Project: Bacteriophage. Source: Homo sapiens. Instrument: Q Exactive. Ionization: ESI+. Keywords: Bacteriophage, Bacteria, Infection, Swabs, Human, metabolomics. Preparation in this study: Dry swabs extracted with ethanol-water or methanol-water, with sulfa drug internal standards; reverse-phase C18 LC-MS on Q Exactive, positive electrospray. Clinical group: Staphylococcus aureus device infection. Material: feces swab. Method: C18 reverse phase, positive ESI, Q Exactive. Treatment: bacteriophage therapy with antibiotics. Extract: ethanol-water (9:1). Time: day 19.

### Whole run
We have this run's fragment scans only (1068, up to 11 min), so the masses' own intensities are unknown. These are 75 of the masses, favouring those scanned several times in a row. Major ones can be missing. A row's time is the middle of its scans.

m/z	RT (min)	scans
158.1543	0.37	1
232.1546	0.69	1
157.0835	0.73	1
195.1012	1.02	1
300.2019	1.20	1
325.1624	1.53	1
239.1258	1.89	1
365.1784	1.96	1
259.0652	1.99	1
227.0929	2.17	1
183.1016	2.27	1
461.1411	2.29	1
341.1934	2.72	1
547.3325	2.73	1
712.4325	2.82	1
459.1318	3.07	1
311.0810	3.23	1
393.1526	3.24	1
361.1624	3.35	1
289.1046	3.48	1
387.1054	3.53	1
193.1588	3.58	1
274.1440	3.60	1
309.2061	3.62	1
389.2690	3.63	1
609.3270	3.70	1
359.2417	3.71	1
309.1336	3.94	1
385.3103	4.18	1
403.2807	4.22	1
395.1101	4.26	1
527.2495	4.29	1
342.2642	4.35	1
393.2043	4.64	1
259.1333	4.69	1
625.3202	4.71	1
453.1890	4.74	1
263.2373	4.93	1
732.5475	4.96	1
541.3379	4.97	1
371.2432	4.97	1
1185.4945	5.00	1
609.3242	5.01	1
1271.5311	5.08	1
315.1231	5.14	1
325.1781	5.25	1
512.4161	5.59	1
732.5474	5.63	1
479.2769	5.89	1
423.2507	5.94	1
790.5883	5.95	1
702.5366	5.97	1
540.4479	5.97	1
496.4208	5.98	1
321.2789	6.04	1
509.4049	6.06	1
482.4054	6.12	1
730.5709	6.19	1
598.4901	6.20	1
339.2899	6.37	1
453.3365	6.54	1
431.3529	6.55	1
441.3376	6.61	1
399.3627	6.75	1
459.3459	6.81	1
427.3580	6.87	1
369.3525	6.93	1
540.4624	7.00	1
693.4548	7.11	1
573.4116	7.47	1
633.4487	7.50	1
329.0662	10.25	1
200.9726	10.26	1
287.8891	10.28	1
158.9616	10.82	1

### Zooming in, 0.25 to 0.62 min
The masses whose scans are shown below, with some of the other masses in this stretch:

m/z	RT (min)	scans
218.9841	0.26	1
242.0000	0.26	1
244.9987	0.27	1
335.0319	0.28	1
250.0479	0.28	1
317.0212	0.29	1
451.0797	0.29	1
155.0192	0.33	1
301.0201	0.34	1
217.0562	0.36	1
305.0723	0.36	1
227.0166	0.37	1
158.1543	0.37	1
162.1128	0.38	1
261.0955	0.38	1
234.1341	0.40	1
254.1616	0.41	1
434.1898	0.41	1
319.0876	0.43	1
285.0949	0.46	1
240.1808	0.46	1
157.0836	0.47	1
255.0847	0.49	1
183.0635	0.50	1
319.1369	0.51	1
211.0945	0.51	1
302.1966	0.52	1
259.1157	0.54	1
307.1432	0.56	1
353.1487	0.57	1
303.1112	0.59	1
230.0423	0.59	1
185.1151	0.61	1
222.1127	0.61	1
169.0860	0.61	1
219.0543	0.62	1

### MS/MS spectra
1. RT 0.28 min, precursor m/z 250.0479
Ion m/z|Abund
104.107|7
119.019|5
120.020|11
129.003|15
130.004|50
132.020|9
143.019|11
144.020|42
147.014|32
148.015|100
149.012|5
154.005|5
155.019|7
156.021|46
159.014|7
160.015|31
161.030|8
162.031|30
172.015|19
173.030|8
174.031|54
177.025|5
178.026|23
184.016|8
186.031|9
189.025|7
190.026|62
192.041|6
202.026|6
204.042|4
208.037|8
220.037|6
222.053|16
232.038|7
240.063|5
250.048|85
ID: Formula candidates: C8H13NO6P+ 0.73; C13H9NNaO3+ 0.09. If right, neutral C8H12NO6P, [M+H]+. Under C8H13NO6P+: fragment formulas: 232.038 C8H11NO5P+, 222.053 C7H13NO5P+, 220.037 C7H11NO5P+, 208.037 C6H11NO5P+, 204.042 C7H11NO4P+, 202.026 C7H9NO4P+, 192.041 C6H11NO4P+, 190.026 C6H9NO4P+, 186.031 C7H9NO3P+, 184.016 C7H7NO3P+, 178.026 C5H9NO4P+, 174.031 C6H9NO3P+, 172.015 C6H7NO3P+, 162.031 C5H9NO3P+, 160.015 C5H7NO3P+, 148.015 C4H7NO3P+. Neutral losses: CO to 222.053, C2H4O2 to 190.026.

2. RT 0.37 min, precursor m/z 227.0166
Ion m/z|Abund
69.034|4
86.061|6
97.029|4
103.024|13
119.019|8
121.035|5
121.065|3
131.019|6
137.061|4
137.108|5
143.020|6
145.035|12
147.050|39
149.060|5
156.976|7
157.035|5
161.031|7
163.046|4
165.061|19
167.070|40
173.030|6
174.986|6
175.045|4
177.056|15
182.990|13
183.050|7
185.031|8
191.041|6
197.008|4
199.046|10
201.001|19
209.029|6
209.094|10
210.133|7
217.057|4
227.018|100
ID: Neutral losses: HCl to 191.041, HPO3 to 147.050. Small ions: 97.029 C5H5O2+, 69.034 C4H5O+.

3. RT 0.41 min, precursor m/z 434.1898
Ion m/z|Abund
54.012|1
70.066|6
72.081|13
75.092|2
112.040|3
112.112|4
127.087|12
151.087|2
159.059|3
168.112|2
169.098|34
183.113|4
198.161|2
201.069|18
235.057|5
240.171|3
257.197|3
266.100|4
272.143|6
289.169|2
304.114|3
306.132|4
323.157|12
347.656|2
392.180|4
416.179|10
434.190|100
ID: C17H32N5O4S2+; most likely C17H31N5O4S2 as [M+H]+. No structure assigned. Confidence 0.86.
Annotated peaks:
- 434.190 = C17H32N5O4S2+ (precursor)
- 416.179 = C17H30N5O3S2+
- 323.157 = C12H27N4O2S2+
- 306.132 = C12H24N3O2S2+
- 304.114 = C12H22N3O2S2+
- 289.169 = C12H25N4O2S+
- 272.143 = C12H22N3O2S+
- 266.100 = C9H20N3O2S2+
- 257.197 = C12H25N4O2+
- 240.171 = C12H22N3O2+
- 235.057 = C8H15N2O2S2+
- 198.161 = C10H20N3O+
- 183.113 = C9H15N2O2+
- 169.098 = C8H13N2O2+
- 159.059 = C6H11N2OS+
- 151.087 = C8H11N2O+
- 127.087 = C6H11N2O+
- 112.112 = C7H14N+
- 112.040 = C5H6NO2+
- 75.092 = C3H11N2+
- 72.081 = C4H10N+
- 70.066 = C4H8N+

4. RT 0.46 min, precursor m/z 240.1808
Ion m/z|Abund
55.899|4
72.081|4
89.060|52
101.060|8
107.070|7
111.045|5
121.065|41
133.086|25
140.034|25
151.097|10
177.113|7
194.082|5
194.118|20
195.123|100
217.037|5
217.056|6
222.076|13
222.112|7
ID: C10H26NO5+; most likely C10H22O5 as [M+NH4]+. No structure assigned. A better scan would help confirm this. Confidence 0.88.
Chance of each structure for C10H22O5 [M+NH4]+:
- 0.39 3,6,9,12-Tetraoxatetradecan-1-ol, CCOCCOCCOCCOCCO
- 0.61 other
Annotated peaks:
- 195.123 = C8H19O5+
- 177.113 = C8H17O4+
- 151.097 = C6H15O4+
- 121.065 = C8H9O+
- 111.045 = C6H7O2+
- 107.070 = C4H11O3+
- 101.060 = C5H9O2+
- 89.060 = C4H9O2+

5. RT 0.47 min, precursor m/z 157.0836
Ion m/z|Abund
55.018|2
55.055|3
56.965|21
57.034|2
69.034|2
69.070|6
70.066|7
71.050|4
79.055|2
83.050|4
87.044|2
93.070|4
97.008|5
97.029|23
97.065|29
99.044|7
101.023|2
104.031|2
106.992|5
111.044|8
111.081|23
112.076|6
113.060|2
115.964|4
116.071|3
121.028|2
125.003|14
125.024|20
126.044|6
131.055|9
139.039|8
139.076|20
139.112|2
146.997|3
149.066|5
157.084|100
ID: Small ions: 116.071 C5H10NO2+, 113.060 C6H9O2+, 112.076 C6H10NO+, 111.044 C6H7O2+, 99.044 C5H7O2+, 97.029 C5H5O2+, 87.044 C4H7O2+, 83.050 C5H7O+.

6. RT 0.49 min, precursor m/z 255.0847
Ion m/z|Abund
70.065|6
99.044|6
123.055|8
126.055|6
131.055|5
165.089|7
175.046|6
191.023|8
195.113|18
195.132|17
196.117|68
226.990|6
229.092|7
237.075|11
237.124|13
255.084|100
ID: Formula candidates: C6H16N4O5P+ 0.13. Neutral losses: H2O to 237.075. Small ions: 123.055 C6H7N2O+, 70.065 C4H8N+.

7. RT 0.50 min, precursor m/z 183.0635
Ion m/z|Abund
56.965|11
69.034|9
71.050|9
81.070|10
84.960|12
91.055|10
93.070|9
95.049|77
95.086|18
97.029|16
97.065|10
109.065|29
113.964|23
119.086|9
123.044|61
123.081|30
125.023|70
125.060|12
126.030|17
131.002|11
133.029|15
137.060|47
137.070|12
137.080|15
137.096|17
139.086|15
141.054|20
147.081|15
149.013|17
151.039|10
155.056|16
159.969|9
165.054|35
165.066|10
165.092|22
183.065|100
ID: C9H11O4+; most likely C9H10O4 as [M+H]+. No structure assigned. Confidence 0.71.
Annotated peaks:
- 183.065 = C9H11O4+ (precursor)
- 165.054 = C9H9O3+
- 151.039 = C8H7O3+
- 141.054 = C7H9O3+
- 137.060 = C8H9O2+
- 133.029 = C8H5O2+
- 125.060 = C7H9O2+
- 125.023 = C6H5O3+
- 123.044 = C7H7O2+
- 109.065 = C7H9O+
- 97.065 = C6H9O+
- 97.029 = C5H5O2+
- 95.086 = C7H11+
- 95.049 = C6H7O+
- 93.070 = C7H9+
- 91.055 = C7H7+
- 81.070 = C6H9+
- 71.050 = C4H7O+
- 69.034 = C4H5O+

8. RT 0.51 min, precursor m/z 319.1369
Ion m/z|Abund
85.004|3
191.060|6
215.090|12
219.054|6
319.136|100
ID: Best ion formula, uncertain: C12H24NaO8+. Confidence 0.58.
Annotated peaks:
- 319.136 = C12H24NaO8+ (precursor)
- 215.090 = C8H16NaO5+

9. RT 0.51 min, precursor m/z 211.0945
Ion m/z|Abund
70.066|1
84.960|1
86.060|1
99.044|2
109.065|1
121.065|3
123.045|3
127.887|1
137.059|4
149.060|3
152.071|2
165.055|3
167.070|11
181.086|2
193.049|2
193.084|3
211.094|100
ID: Neutral losses: H2O to 193.084. Small ions: 152.071 C8H10NO2+, 99.044 C5H7O2+, 86.060 C4H8NO+, 70.066 C4H8N+.

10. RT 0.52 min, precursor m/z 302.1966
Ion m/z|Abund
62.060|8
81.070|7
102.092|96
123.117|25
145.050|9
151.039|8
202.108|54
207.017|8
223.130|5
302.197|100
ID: [M+H]+ of C15H27NO5; a weak lead is CC1(C)CC(OC(=O)CCC(=O)O)CC(C)(C)N1CCO or something close to it. Confidence 0.50.
Annotated peaks:
- 302.197 = C15H28NO5+ (precursor)
- 202.108 = C9H16NO4+
- 151.039 = C8H7O3+
- 145.050 = C6H9O4+
- 123.117 = C9H15+
- 102.092 = C5H12NO+
- 81.070 = C6H9+
- 62.060 = C2H8NO+

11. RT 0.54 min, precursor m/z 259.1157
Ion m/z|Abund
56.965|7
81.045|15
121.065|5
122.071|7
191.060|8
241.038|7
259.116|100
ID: Best ion formula, uncertain: C10H20NaO6+. This ion alone may not settle the call.

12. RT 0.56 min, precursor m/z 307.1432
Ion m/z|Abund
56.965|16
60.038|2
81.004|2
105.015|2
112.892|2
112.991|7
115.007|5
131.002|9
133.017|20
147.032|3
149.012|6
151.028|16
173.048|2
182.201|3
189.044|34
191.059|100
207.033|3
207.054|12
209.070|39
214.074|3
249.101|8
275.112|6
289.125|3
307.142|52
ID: Likely calcium adduct ion: CaC12H27O6+. Confidence 0.89.

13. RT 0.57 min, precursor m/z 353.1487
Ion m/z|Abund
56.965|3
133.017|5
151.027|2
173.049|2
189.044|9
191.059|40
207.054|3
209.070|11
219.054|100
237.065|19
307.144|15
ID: Formula candidates: C12H25N4O6S+ 0.09. Neutral losses: CH2O2 to 307.144.

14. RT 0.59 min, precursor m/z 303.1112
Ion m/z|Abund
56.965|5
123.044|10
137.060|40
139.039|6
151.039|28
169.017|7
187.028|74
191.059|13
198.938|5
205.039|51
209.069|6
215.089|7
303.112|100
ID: Small ions: 139.039 C7H7O3+, 123.044 C7H7O2+.

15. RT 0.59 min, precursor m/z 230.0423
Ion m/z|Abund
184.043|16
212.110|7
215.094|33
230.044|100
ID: Composition C10H9NNaO4+; not identified further. This ion alone may not settle the call.

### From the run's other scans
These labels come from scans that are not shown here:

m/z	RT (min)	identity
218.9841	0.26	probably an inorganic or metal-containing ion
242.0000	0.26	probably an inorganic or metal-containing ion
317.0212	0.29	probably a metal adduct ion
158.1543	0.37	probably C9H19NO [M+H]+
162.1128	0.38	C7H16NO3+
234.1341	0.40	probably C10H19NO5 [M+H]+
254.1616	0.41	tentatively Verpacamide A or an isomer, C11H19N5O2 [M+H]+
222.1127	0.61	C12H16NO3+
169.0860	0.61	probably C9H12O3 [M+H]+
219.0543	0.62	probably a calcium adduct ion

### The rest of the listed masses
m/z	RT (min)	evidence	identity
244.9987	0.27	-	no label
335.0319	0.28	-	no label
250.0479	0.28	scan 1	no label
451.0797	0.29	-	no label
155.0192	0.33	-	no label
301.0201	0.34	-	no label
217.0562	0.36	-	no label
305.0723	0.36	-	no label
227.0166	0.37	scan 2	no label
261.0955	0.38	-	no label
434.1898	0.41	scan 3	probably C17H31N5O4S2 [M+H]+
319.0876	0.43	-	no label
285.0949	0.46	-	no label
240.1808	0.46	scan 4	probably C10H22O5 [M+NH4]+
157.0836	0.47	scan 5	no label
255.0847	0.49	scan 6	no label
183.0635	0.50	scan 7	probably C9H10O4 [M+H]+
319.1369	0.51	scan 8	tentatively C12H24NaO8+
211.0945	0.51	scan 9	no label
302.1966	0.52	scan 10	tentatively CC1(C)CC(OC(=O)CCC(=O)O)CC(C)(C)N1CCO or an isomer, C15H27NO5 [M+H]+, usually a lab contaminant
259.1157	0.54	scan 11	tentatively C10H20NaO6+
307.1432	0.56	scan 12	probably a calcium adduct ion
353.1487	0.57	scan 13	no label
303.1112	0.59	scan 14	no label
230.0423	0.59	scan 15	probably C10H9NNaO4+
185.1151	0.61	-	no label